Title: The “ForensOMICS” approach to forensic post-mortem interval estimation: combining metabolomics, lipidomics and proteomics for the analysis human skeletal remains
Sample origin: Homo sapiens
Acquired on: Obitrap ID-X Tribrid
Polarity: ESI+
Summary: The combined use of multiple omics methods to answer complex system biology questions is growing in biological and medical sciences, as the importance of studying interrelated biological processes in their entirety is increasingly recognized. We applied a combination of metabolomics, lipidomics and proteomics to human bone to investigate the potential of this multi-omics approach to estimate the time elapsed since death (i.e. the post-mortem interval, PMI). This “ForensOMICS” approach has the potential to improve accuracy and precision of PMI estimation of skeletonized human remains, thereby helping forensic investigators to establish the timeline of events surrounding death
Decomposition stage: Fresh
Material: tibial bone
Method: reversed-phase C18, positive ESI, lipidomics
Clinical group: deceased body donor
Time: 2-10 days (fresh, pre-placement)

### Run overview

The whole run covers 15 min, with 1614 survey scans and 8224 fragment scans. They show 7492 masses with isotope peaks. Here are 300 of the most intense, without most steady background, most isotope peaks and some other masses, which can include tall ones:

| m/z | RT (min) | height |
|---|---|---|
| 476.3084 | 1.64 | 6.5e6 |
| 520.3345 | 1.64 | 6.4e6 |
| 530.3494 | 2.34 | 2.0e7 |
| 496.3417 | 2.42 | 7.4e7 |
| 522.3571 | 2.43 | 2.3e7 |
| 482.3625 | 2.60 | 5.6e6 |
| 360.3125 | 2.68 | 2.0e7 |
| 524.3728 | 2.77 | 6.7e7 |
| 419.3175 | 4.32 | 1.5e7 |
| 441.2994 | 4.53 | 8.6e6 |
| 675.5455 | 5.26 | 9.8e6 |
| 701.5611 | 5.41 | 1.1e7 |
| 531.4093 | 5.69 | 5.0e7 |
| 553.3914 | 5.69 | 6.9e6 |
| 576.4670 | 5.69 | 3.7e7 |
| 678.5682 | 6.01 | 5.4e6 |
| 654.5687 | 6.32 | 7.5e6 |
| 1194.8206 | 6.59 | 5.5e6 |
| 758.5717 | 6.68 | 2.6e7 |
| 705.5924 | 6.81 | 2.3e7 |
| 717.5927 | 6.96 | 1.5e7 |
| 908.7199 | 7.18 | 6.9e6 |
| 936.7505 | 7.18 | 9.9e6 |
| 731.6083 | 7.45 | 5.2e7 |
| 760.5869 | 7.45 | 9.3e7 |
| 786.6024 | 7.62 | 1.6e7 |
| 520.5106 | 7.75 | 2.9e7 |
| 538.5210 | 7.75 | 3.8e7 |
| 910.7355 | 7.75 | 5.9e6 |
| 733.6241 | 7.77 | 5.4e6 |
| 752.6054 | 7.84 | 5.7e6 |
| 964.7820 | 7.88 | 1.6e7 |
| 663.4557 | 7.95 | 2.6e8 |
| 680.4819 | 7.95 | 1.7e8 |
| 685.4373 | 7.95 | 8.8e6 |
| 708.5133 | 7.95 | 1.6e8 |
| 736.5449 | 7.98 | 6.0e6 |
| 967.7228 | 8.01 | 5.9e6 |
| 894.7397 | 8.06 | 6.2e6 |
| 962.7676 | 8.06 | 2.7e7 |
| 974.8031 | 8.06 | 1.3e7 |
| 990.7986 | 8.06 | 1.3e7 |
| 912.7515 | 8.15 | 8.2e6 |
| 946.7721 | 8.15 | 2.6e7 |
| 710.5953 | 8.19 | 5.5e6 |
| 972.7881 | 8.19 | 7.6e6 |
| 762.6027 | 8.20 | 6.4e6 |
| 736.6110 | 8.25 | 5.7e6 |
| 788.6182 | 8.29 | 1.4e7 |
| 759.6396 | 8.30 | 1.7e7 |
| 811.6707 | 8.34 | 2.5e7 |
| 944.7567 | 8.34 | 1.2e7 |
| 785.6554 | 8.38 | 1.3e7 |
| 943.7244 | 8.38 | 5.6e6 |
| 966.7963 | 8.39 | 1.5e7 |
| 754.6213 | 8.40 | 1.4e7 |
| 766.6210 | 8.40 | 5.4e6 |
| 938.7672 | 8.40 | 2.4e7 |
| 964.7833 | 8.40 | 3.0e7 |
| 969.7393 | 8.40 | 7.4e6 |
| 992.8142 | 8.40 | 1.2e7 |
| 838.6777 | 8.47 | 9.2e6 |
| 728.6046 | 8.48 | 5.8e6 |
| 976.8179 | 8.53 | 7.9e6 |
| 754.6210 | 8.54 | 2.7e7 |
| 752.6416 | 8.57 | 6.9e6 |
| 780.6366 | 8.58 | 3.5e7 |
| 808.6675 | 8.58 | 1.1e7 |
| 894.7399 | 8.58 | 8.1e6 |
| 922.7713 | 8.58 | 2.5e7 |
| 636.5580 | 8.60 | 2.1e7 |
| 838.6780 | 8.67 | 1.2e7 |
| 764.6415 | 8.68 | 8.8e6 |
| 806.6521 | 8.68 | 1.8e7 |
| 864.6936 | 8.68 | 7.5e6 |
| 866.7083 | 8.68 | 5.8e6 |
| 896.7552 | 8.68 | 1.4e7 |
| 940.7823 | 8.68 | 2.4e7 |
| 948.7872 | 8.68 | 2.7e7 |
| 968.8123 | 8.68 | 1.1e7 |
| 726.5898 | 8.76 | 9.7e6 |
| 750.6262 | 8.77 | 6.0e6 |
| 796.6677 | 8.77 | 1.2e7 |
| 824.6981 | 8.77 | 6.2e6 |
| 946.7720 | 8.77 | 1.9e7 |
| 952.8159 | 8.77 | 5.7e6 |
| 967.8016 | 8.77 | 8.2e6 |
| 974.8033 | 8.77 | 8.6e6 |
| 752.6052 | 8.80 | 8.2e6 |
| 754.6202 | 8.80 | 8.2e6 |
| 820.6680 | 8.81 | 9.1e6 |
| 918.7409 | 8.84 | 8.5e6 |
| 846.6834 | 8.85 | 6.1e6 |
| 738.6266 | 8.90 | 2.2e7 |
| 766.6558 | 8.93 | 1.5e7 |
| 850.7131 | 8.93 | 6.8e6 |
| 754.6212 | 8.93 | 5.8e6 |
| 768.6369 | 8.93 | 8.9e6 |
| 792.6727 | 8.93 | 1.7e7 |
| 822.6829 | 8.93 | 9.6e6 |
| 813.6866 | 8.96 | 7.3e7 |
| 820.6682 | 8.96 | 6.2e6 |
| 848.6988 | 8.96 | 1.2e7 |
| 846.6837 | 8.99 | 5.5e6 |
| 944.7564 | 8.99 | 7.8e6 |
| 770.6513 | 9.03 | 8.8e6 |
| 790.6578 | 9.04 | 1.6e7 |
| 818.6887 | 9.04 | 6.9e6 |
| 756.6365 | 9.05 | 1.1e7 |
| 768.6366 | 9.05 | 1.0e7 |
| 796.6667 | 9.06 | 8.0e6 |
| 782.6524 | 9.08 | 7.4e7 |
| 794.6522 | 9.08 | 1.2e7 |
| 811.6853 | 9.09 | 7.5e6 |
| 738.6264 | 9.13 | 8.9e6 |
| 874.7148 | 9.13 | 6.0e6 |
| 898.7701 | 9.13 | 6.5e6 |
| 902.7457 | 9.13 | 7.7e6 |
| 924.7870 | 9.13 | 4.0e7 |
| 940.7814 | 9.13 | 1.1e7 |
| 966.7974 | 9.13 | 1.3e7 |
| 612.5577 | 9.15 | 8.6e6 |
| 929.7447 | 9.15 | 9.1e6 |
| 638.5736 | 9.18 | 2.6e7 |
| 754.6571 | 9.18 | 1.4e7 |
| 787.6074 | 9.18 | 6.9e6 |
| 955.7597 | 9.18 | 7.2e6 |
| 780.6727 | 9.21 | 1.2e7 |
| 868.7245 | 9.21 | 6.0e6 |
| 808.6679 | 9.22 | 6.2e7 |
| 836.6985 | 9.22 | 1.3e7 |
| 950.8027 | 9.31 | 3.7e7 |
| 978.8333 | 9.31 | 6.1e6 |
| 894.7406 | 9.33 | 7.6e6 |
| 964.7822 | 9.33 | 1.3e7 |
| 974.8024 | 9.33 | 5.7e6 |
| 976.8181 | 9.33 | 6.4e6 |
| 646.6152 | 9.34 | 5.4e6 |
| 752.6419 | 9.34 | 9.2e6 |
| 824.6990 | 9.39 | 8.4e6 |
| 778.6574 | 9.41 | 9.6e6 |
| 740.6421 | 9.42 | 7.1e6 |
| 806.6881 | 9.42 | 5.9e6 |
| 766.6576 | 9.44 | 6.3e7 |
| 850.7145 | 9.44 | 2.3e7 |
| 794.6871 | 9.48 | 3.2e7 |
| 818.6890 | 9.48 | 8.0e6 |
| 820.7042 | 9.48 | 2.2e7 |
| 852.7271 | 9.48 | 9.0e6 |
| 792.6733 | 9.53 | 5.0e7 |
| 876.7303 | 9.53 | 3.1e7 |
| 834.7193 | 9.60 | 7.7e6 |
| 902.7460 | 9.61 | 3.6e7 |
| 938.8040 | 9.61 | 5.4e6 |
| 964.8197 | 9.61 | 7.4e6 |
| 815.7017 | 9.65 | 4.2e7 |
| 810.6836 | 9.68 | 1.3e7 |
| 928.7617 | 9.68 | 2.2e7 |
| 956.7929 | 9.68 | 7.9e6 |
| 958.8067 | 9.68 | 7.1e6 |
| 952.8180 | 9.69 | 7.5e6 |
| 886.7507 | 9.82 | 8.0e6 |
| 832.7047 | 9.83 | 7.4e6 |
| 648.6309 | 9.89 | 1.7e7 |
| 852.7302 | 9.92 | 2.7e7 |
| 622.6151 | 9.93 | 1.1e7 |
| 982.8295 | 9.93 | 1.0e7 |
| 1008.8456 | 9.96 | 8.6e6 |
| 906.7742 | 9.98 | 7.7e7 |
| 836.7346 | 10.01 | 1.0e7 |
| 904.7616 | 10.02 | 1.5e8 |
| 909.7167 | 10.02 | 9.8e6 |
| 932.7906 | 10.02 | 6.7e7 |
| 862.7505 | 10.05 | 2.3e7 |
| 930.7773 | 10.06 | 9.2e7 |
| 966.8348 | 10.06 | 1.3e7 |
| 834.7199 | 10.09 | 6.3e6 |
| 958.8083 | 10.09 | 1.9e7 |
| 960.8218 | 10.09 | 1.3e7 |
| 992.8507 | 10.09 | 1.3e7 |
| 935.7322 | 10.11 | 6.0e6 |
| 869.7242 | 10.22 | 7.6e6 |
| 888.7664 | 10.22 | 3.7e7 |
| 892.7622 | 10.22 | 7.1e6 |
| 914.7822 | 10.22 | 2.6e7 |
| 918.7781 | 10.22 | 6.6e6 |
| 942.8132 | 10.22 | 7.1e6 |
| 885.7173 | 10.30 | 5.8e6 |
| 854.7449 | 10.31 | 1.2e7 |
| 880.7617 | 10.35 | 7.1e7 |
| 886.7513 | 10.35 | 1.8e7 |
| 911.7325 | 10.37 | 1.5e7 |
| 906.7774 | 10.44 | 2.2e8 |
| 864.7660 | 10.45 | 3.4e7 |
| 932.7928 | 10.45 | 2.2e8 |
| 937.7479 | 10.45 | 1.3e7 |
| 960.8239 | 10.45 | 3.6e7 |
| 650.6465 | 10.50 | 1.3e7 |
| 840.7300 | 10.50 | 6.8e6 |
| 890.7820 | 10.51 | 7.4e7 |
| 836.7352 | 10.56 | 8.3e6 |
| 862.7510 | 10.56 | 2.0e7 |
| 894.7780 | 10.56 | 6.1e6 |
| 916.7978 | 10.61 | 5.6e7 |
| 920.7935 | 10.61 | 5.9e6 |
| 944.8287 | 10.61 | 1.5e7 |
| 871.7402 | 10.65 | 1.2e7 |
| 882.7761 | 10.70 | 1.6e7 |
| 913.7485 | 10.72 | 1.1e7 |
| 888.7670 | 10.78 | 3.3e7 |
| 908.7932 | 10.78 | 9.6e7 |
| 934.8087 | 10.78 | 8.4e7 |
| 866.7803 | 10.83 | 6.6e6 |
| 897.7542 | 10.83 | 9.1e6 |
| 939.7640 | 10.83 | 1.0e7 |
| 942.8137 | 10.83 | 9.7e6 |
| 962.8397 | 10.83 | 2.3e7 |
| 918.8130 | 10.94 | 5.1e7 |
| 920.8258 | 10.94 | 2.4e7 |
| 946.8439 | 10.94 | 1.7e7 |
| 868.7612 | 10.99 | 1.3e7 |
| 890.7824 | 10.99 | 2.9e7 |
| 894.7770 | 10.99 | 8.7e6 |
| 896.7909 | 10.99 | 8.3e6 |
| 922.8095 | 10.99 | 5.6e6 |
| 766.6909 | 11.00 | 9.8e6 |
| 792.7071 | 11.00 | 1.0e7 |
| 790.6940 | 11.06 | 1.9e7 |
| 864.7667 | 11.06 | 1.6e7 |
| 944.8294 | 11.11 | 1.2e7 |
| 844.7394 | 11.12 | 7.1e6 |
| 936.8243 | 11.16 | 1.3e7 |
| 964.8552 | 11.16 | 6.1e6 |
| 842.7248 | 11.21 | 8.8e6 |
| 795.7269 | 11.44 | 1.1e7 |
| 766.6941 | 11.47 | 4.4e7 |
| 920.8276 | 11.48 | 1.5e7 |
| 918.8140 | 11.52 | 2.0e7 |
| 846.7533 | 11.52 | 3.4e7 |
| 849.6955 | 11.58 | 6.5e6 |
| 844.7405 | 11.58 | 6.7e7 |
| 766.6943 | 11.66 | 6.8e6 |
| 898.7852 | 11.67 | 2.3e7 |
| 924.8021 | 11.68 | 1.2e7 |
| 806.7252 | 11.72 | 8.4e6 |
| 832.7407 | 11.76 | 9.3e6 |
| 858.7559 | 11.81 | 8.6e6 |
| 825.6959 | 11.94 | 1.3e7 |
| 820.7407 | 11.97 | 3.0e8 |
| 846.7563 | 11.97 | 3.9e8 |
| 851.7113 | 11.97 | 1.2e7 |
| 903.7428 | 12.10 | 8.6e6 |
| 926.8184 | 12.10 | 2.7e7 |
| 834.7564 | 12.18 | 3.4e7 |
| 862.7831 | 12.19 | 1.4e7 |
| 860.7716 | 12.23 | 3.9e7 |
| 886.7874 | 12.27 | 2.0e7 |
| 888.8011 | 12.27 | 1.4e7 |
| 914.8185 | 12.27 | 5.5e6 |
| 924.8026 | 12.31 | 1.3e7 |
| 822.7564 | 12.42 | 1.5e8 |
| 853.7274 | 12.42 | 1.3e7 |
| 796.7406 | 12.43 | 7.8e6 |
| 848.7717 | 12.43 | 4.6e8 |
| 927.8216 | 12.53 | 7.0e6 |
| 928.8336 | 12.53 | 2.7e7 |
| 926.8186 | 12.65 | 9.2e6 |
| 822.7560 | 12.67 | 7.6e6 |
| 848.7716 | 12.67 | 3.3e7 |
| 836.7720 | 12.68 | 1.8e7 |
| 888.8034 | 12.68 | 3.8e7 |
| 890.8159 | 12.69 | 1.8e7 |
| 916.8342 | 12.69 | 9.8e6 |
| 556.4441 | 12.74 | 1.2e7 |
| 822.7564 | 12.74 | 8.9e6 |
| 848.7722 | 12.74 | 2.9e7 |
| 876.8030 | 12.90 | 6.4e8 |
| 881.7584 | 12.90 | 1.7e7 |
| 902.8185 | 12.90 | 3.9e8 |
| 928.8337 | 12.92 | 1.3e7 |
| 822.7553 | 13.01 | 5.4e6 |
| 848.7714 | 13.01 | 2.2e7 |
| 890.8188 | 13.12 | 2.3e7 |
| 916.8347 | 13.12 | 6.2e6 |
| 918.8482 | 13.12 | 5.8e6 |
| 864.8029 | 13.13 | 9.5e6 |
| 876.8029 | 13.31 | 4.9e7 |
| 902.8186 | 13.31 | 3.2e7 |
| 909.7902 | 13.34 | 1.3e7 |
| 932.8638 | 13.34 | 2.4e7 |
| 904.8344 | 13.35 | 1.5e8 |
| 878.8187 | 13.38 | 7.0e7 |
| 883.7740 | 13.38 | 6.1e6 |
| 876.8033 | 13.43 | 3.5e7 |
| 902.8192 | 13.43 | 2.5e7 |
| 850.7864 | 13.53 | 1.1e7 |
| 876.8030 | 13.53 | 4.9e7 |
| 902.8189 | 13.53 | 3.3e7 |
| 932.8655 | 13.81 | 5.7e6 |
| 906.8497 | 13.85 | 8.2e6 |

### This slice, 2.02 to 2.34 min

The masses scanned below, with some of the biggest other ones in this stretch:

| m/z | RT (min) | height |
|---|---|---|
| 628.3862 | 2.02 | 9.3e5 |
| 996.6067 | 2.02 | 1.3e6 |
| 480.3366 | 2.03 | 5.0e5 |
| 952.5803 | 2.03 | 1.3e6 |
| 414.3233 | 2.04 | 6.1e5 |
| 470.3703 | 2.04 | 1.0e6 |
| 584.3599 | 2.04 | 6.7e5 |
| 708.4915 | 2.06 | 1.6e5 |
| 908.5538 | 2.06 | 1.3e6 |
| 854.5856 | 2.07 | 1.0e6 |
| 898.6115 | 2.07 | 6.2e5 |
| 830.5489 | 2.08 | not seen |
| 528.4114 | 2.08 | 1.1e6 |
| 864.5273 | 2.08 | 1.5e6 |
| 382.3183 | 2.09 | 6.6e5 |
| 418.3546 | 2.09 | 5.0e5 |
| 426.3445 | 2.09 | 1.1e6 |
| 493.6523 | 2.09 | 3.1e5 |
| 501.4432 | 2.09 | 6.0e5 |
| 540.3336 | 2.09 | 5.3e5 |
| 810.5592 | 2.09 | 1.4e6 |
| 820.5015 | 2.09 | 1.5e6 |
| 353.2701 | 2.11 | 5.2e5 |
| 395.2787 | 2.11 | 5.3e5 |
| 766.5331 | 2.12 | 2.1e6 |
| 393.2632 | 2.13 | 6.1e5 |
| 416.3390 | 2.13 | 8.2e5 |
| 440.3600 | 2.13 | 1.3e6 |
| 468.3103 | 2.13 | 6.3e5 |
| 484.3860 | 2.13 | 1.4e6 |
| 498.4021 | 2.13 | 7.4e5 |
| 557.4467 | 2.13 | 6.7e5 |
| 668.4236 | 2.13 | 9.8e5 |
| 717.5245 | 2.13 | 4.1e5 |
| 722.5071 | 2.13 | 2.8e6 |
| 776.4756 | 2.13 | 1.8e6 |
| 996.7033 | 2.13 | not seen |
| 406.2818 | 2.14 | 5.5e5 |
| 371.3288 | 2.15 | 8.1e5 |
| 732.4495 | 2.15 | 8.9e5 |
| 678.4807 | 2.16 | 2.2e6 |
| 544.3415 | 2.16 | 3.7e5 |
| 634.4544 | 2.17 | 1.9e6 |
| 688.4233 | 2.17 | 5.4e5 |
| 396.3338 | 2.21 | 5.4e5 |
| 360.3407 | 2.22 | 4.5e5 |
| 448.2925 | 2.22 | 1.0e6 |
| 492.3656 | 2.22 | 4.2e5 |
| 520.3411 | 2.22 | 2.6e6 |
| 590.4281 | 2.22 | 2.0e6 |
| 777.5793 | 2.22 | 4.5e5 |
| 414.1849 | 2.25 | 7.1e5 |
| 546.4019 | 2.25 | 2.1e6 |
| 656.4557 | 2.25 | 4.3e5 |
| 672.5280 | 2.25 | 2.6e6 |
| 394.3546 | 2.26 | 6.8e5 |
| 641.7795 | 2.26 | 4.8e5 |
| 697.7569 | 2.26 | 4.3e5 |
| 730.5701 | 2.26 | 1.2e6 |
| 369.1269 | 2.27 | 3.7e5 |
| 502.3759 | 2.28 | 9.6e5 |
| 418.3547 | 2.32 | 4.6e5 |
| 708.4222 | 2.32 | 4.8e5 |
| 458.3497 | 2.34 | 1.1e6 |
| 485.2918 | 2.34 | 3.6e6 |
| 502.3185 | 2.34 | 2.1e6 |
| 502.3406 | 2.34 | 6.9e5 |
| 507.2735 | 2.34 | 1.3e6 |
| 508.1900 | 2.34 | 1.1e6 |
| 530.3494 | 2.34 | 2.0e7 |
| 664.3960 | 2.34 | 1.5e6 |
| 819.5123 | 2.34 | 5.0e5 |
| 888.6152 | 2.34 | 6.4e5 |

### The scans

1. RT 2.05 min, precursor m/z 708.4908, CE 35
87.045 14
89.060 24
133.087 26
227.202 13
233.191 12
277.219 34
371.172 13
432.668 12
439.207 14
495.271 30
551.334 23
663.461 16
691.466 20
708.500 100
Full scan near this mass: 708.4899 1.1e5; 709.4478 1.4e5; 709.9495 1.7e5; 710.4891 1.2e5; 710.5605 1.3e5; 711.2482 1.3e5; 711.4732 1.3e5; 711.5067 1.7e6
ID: Small ions: 89.060 C4H9O2+, 87.045 C4H7O2+. Commonly read as 89.060 (polyethylene glycol unit), though other structures fit.

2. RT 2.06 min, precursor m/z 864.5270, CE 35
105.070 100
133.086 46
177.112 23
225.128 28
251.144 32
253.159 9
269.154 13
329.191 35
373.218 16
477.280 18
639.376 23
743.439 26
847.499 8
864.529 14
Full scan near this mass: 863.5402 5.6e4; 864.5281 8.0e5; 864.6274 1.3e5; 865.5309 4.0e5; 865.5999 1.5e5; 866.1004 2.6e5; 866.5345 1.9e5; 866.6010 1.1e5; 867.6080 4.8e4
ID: Small ions: 105.070 C8H9+.

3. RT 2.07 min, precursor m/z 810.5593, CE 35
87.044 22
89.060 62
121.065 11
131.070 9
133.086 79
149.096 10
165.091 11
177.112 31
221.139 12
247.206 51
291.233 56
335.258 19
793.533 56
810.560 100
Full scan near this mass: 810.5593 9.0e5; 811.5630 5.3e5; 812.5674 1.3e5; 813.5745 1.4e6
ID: Precursor loses NH3 to 793.533. [M+NH4]+ of C41H76O14; a weak lead is CCCCCCCCCc1ccc(OCCOCCOCCOCCOCCOCCOCCOCCOCCOCCOCCOCCOCCO)cc1 or something close to it. Estimated probability 0.52.
Ranked candidates for C41H76O14 [M+NH4]+:
0.23 CCCCCCCCCc1ccc(OCCOCCOCCOCCOCCOCCOCCOCCOCCOCCOCCOCCOCCO)cc1
0.05 CCCCCCC(C)(C)c1ccc(OCCOCCOCCOCCOCCOCCOCCOCCOCCOCCOCCOCCOCCO)cc1
0.05 CCC(C)CCC(CC)c1ccc(OCCOCCOCCOCCOCCOCCOCCOCCOCCOCCOCCOCCOCCO)cc1
0.03 CCCCCC(C)(CC)c1ccc(OCCOCCOCCOCCOCCOCCOCCOCCOCCOCCOCCOCCOCCO)cc1
0.64 something else

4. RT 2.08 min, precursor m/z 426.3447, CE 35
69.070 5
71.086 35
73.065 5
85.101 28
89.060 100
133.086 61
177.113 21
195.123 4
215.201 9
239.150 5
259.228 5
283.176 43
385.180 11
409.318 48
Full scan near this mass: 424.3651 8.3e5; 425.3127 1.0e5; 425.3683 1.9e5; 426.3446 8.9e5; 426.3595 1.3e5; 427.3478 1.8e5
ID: Precursor loses NH3 to 409.318. [M+NH4]+ of C21H44O7; best candidate, uncertain: CCCCCCCCCOCCOCCOCCOCCOCCOCCO. Estimated probability 0.64. Class: Organooxygen compounds.
Ranked candidates for C21H44O7 [M+NH4]+:
0.64 CCCCCCCCCOCCOCCOCCOCCOCCOCCO
0.36 something else

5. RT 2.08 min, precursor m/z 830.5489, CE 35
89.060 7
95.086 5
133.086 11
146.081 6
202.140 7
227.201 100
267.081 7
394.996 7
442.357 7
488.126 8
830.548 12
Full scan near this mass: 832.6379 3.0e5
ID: Tentative composition C40H80NO16+. Estimated probability 0.65.

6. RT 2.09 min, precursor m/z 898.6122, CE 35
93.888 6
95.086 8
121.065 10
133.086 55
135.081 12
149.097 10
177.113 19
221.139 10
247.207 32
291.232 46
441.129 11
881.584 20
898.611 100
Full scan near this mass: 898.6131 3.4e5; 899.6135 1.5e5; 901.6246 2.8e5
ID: Precursor loses NH3 to 881.584. [M+NH4]+ of C45H84O16; a weak lead is CCCCCCCCCc1ccc(OCCOCCOCCOCCOCCOCCOCCOCCOCCOCCOCCOCCOCCOCCOCCO)cc1 or something close to it. Estimated probability 0.51.
Ranked candidates for C45H84O16 [M+NH4]+:
0.24 CCCCCCCCCc1ccc(OCCOCCOCCOCCOCCOCCOCCOCCOCCOCCOCCOCCOCCOCCOCCO)cc1
0.04 CCCCCC(C)(CC)c1ccc(OCCOCCOCCOCCOCCOCCOCCOCCOCCOCCOCCOCCOCCOCCOCCO)cc1
0.72 something else

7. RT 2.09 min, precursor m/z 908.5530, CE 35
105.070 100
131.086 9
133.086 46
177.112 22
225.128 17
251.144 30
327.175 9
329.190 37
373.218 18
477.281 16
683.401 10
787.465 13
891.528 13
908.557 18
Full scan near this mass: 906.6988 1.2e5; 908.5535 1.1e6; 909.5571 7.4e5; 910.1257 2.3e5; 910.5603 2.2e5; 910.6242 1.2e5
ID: Small ions: 131.086 C10H11+, 105.070 C8H9+.

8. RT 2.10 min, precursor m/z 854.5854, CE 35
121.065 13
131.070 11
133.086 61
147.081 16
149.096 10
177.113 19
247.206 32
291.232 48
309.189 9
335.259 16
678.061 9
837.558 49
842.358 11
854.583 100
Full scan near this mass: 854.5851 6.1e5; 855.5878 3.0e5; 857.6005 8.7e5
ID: Precursor loses NH3 to 837.558. [M+NH4]+ of C43H80O15; best candidate, uncertain: CCCCCCCCCc1ccc(OCCOCCOCCOCCOCCOCCOCCOCCOCCOCCOCCOCCOCCOCCO)cc1. Estimated probability 0.60. Class: Phenol ethers.
Ranked candidates for C43H80O15 [M+NH4]+:
0.60 CCCCCCCCCc1ccc(OCCOCCOCCOCCOCCOCCOCCOCCOCCOCCOCCOCCOCCOCCO)cc1
0.03 CCC(C)CCC(CC)c1ccc(OCCOCCOCCOCCOCCOCCOCCOCCOCCOCCOCCOCCOCCOCCO)cc1
0.37 something else

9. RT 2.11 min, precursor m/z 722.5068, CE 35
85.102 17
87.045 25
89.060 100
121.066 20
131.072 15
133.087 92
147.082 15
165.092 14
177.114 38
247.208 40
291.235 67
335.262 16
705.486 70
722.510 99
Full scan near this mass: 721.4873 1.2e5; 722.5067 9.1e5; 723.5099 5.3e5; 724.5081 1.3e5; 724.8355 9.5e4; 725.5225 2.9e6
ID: Tentative composition C37H72NO12+. A better scan would help confirm this.

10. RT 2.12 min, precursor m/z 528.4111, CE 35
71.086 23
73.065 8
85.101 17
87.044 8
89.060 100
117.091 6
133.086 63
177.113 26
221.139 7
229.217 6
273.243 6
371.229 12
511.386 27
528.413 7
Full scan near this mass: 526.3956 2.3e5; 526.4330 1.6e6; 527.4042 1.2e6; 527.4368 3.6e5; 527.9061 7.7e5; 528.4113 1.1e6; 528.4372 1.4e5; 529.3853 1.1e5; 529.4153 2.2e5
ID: Ion C26H58NO9+, likely [M+NH4]+ of C26H54O9; structure open. Estimated probability 0.91. Class: Organooxygen compounds.
Ranked candidates for C26H54O9 [M+NH4]+:
0.47 CCCCCCCCCCOCCOCCOCCOCCOCCOCCOCCOCCO
0.08 CC(C)CCCCCCCOCCOCCOCCOCCOCCOCCOCCOCCO
0.04 CCCCCC(CCC)COCCOCCOCCOCCOCCOCCOCCOCCO
0.41 something else

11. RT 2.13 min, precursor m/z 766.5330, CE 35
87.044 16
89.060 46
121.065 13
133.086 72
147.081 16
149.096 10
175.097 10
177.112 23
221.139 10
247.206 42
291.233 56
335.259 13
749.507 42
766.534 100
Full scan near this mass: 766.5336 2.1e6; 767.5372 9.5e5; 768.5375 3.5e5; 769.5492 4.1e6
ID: Precursor loses NH3 to 749.507. [M+NH4]+ of C39H72O13; a weak lead is CCCCCCCCCc1ccc(OCCOCCOCCOCCOCCOCCOCCOCCOCCOCCOCCOCCO)cc1 or something close to it. Estimated probability 0.52.
Ranked candidates for C39H72O13 [M+NH4]+:
0.33 CCCCCCCCCc1ccc(OCCOCCOCCOCCOCCOCCOCCOCCOCCOCCOCCOCCO)cc1
0.04 CCCCCCC(C)(C)c1ccc(OCCOCCOCCOCCOCCOCCOCCOCCOCCOCCOCCOCCO)cc1
0.63 something else

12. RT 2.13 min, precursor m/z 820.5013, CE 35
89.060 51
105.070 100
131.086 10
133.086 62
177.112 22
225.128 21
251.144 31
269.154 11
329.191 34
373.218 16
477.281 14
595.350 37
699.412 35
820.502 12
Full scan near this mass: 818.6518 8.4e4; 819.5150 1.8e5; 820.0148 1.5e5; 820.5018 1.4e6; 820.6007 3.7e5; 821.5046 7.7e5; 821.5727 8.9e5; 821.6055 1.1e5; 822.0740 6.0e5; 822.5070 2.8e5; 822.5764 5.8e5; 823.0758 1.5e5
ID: Small ions: 131.086 C10H11+, 105.070 C8H9+, 89.060 C4H9O2+. Commonly read as 89.060 (polyethylene glycol unit), though other structures fit.

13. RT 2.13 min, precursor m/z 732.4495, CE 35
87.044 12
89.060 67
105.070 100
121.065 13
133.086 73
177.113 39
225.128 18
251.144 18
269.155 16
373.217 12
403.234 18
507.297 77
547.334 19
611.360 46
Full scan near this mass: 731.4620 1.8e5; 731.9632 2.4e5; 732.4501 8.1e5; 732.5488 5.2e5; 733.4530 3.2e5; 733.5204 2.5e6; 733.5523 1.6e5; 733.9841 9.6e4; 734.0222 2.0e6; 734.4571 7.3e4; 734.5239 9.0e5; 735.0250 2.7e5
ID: Small ions: 121.065 C8H9O+, 105.070 C8H9+, 89.060 C4H9O2+, 87.044 C4H7O2+. Commonly read as 89.060 (polyethylene glycol unit), though other structures fit.

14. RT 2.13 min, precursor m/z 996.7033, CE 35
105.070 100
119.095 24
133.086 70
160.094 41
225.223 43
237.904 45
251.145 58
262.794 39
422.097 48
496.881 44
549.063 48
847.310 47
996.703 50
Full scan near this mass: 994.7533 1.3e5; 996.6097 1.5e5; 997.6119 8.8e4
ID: Small ions: 105.070 C8H9+.

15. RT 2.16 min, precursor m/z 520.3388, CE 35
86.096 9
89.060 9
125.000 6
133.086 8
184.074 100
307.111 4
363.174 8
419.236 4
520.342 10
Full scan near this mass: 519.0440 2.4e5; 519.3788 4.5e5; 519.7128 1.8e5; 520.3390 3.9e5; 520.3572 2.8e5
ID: C26H50NO7P, [M+H]+: LPC 18:2 or an isomer (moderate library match). Double-bond position and branching are not determined. (lysophosphatidylcholine)

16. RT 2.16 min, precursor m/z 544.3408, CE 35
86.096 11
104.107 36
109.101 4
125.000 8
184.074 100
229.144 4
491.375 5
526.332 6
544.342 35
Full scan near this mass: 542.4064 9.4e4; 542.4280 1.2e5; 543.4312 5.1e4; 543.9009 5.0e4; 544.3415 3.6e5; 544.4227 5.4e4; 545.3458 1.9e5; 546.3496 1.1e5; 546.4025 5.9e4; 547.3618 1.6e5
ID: lysophosphatidylcholine; LPC 20:4; C28H50NO7P; [M+H]+.

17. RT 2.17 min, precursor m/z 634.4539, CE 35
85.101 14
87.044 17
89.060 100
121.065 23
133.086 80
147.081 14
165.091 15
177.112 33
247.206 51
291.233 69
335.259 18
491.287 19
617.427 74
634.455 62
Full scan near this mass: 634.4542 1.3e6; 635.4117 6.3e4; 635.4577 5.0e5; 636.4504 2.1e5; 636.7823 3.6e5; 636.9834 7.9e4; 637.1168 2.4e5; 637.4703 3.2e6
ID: C33H60O10, seen as [M+NH4]+. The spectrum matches Nonoxynol-9, CCCCCCCCCc1ccc(OCCOCCOCCOCCOCCOCCOCCOCCOCCO)cc1 (MSI level 2). Belongs to Benzenoids / Phenol ethers.

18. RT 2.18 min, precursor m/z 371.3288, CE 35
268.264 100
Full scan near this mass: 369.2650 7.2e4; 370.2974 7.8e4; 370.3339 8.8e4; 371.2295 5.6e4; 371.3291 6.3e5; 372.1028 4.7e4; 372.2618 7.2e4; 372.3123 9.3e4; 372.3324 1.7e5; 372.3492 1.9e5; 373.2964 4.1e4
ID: Composition C21H43N2O3+; not identified further. Estimated probability 1.00.

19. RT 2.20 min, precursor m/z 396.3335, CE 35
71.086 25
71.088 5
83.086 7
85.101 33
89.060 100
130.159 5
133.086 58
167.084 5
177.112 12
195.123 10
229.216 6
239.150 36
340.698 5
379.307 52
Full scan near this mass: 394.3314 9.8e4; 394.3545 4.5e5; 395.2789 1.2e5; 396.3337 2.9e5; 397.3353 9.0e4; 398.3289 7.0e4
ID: Precursor loses NH3 to 379.307. [M+NH4]+ of C20H42O6; a weak lead is 2-[2-[2-[2-(2-decoxyethoxy)ethoxy]ethoxy]ethoxy]ethanol, CCCCCCCCCCOCCOCCOCCOCCOCCO or something close to it. Estimated probability 0.50. Class: Organooxygen compounds.

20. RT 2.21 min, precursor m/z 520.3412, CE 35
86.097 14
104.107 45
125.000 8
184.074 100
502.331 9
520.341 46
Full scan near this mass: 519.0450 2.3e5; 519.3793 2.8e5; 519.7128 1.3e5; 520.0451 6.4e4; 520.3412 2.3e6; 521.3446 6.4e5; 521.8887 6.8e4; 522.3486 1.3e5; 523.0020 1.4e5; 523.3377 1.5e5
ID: [M+H]+ of LPC 18:2, C26H50NO7P (rule-based lipid annotation).

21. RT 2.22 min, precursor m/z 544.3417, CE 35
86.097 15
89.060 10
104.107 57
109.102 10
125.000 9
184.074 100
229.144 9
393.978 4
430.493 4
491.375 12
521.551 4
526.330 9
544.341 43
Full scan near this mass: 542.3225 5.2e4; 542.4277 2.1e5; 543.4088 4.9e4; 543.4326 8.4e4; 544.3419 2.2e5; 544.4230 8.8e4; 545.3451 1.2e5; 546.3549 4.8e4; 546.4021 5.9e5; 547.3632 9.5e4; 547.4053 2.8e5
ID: [M+H]+ of LPC 20:4, C28H50NO7P (rule-based lipid annotation).

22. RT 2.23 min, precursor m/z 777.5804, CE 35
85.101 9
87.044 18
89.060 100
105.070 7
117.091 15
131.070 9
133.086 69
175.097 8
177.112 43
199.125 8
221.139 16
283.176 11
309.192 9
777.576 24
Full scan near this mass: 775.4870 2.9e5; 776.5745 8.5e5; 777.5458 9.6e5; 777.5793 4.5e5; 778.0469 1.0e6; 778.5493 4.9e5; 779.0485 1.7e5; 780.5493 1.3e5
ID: Small ions: 131.070 C6H11O3+, 117.091 C6H13O2+, 89.060 C4H9O2+, 87.044 C4H7O2+, 85.101 C6H13+. Commonly read as 89.060 (polyethylene glycol unit), though other structures fit. The spectrum may be mixed.

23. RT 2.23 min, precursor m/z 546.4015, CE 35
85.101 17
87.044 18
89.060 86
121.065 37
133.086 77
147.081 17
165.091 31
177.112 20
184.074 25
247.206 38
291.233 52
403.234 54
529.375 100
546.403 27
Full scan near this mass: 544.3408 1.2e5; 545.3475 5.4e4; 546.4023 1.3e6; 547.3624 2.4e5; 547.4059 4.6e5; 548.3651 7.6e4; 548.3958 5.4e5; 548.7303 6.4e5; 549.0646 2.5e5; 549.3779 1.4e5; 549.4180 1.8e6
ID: Composition C29H56NO8+; not identified further. Estimated probability 1.00. Class: Benzene and substituted derivatives.

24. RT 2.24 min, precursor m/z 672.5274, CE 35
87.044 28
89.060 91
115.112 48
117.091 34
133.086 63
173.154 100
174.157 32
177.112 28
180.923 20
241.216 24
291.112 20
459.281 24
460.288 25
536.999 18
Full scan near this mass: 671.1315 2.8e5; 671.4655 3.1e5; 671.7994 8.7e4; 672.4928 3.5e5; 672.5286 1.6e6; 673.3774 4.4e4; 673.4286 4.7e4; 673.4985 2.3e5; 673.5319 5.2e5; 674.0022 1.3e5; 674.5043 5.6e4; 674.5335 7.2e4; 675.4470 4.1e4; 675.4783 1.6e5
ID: Ion C34H74NO11+, likely [M+NH4]+ of C34H70O11; structure open. Estimated probability 0.93. Class: Organooxygen compounds.
Ranked candidates for C34H70O11 [M+NH4]+:
0.14 CCCCCCCCOCCOCCOCCOCCOCCOCCOCCOCCOCCOCCOCCCCCC
0.04 CCCCCCCCCCCCCCOCCOCCOCCOCCOCCOCCOCCOCCOCCOCCO
0.82 something else

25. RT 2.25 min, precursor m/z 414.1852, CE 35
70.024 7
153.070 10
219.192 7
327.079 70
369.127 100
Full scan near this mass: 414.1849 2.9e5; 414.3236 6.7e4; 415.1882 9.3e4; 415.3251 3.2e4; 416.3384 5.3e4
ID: Precursor loses C2H7N to 369.127. Tentative composition C22H28N3O3S+. Estimated probability 0.50.

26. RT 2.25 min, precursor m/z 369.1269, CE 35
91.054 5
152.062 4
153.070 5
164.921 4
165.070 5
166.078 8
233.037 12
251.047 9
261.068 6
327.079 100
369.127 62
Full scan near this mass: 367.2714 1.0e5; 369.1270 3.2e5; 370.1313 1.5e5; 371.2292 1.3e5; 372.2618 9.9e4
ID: Elutes with scan 25, which has this ion among its fragments, so it may be a piece formed before the scan. Without that clue: Composition C21H22O4P+; not identified further. Estimated probability 1.00. Class: Organic phosphoric acids and derivatives.

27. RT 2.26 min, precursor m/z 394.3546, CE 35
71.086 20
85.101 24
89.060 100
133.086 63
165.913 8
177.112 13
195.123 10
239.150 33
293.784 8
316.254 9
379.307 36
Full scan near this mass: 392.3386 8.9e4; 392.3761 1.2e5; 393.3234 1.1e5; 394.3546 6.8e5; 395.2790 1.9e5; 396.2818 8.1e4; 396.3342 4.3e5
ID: Ion C21H48NO5+, likely [M+NH4]+ of C21H44O5; structure open. Estimated probability 0.91. Class: Organooxygen compounds. A better scan would help confirm this.
Ranked candidates for C21H44O5 [M+NH4]+:
0.44 2-[2-[2-(2-tridecoxyethoxy)ethoxy]ethoxy]ethanol, CCCCCCCCCCCCCOCCOCCOCCOCCO
0.56 something else

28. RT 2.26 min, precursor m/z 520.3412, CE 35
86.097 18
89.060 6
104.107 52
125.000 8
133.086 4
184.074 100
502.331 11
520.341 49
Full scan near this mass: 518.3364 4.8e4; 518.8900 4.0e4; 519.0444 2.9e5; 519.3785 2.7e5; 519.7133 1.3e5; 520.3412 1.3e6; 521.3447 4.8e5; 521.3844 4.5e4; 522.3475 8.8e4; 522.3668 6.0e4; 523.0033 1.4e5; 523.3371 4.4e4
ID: Level 3: LPC 18:2 | C26H50NO7P | [M+H]+.

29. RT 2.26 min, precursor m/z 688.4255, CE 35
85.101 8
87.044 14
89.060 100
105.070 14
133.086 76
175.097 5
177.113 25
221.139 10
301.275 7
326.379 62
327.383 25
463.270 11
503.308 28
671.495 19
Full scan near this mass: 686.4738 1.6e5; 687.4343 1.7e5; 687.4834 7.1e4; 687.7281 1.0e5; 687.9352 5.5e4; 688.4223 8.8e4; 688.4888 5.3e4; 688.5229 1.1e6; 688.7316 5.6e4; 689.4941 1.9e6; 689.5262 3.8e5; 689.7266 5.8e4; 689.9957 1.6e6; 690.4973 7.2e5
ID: Tentative composition C33H63NNaO12+. This ion alone may not settle the call. Estimated probability 0.65. The spectrum may be mixed.

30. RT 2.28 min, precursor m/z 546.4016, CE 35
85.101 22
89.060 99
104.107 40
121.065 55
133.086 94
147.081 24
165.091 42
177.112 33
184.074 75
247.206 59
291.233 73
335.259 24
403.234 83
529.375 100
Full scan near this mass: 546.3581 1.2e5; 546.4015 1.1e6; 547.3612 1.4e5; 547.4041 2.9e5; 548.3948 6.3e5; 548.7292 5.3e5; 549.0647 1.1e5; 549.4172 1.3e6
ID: Precursor ion composition C29H56NO8+; no structure assigned.

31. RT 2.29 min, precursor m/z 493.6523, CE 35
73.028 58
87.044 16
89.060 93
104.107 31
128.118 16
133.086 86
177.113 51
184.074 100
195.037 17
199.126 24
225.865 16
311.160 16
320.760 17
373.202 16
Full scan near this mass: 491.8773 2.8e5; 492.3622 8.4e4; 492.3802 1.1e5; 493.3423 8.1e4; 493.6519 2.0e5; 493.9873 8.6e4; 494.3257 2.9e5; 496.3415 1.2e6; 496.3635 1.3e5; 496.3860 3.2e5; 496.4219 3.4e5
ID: Small ions: 128.118 C6H14N3+, 104.107 C5H14NO+, 89.060 C4H9O2+, 87.044 C4H7O2+, 73.028 C3H5O2+. Commonly read as 104.107 (choline), 89.060 (polyethylene glycol unit), though other structures fit.

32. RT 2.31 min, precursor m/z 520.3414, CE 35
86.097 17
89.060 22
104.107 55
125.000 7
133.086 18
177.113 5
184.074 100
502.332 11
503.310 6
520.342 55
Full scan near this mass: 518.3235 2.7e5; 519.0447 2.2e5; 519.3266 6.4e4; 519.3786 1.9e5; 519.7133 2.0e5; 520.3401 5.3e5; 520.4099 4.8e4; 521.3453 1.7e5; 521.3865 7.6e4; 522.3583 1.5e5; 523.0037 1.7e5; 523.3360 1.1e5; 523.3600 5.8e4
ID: Level 3: LPC 18:2 | C26H50NO7P | [M+H]+.

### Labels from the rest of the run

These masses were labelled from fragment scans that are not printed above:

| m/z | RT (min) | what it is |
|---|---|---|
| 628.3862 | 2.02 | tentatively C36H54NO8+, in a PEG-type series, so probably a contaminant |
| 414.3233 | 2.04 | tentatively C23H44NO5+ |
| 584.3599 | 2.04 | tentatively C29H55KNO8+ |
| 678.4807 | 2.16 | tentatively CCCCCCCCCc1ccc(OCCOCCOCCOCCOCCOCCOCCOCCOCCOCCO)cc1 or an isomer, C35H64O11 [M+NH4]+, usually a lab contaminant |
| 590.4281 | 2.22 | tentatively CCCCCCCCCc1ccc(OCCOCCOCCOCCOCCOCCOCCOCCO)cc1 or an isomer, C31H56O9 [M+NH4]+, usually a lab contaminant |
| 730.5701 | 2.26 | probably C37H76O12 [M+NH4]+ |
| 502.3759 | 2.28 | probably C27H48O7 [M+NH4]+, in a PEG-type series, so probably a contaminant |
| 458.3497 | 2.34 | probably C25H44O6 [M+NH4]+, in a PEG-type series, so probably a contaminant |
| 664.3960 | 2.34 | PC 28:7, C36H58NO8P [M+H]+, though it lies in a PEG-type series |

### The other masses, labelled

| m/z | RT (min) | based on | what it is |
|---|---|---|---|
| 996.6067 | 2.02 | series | likely an ethoxylated polymer, in a series 44.026 Da apart in neutral mass |
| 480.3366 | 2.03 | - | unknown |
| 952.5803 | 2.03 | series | likely an ethoxylated polymer, in a series 44.026 Da apart in neutral mass |
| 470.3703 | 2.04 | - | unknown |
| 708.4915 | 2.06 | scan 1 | unknown |
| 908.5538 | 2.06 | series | likely an ethoxylated polymer, in a series 44.026 Da apart in neutral mass |
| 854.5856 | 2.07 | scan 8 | tentatively CCCCCCCCCc1ccc(OCCOCCOCCOCCOCCOCCOCCOCCOCCOCCOCCOCCOCCOCCO)cc1, C43H80O15 [M+NH4]+, usually a lab contaminant |
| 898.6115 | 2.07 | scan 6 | tentatively CCCCCCCCCc1ccc(OCCOCCOCCOCCOCCOCCOCCOCCOCCOCCOCCOCCOCCOCCOCCO)cc1 or an isomer, C45H84O16 [M+NH4]+, usually a lab contaminant |
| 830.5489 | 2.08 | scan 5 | tentatively C40H80NO16+ (not in the survey scan, so doubtful) |
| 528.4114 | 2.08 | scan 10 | probably C26H54O9 [M+NH4]+ |
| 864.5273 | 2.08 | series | likely an ethoxylated polymer, in a series 44.026 Da apart in neutral mass |
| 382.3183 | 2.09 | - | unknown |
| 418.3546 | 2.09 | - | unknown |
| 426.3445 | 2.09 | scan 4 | tentatively CCCCCCCCCOCCOCCOCCOCCOCCOCCO, C21H44O7 [M+NH4]+, usually a lab contaminant |
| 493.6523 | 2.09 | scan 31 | unknown |
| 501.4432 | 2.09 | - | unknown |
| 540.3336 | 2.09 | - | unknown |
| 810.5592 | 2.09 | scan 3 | tentatively CCCCCCCCCc1ccc(OCCOCCOCCOCCOCCOCCOCCOCCOCCOCCOCCOCCOCCO)cc1 or an isomer, C41H76O14 [M+NH4]+, usually a lab contaminant |
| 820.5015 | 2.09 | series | likely an ethoxylated polymer, in a series 44.026 Da apart in neutral mass |
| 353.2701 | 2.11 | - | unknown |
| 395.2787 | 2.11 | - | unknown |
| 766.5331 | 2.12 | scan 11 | tentatively CCCCCCCCCc1ccc(OCCOCCOCCOCCOCCOCCOCCOCCOCCOCCOCCOCCO)cc1 or an isomer, C39H72O13 [M+NH4]+, usually a lab contaminant |
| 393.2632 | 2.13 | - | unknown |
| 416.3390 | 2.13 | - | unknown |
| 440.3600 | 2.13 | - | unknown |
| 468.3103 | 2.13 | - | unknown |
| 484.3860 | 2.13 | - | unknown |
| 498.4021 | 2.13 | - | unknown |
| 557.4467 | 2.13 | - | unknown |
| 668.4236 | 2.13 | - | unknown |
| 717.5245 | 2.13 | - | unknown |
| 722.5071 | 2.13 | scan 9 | tentatively C37H72NO12+, in a PEG-type series, so probably a contaminant |
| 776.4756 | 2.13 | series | likely an ethoxylated polymer, in a series 44.026 Da apart in neutral mass |
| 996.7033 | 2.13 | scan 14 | unknown |
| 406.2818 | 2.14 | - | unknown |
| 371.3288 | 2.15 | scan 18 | C21H43N2O3+ |
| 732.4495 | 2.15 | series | likely an ethoxylated polymer, in a series 44.026 Da apart in neutral mass |
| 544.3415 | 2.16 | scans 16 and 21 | LPC 20:4, C28H50NO7P [M+H]+ |
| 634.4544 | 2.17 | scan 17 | putatively Nonoxynol-9, C33H60O10 [M+NH4]+, usually a lab contaminant |
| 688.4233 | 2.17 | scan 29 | tentatively C33H63NNaO12+ (the spectrum may be mixed) |
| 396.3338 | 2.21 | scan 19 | tentatively 2-[2-[2-[2-(2-decoxyethoxy)ethoxy]ethoxy]ethoxy]ethanol or an isomer, C20H42O6 [M+NH4]+, usually a lab contaminant |
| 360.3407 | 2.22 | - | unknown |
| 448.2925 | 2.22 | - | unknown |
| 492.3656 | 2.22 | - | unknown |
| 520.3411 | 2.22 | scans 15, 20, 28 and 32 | LPC 18:2, C26H50NO7P [M+H]+ |
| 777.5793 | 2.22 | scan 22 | unknown |
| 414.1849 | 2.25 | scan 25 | tentatively C22H28N3O3S+ |
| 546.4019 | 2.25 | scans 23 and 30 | C29H56NO8+, in a PEG-type series, so probably a contaminant |
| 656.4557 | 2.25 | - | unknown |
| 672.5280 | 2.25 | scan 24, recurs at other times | probably C34H70O11 [M+NH4]+ (perhaps background, or a peak's tail) |
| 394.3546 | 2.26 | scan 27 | probably C21H44O5 [M+NH4]+ |
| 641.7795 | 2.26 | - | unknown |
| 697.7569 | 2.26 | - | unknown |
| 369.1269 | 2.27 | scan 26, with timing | C21H22O4P+, probably an in-source fragment of the molecule that gives 414.1849 (tentatively C22H28N3O3S+) |
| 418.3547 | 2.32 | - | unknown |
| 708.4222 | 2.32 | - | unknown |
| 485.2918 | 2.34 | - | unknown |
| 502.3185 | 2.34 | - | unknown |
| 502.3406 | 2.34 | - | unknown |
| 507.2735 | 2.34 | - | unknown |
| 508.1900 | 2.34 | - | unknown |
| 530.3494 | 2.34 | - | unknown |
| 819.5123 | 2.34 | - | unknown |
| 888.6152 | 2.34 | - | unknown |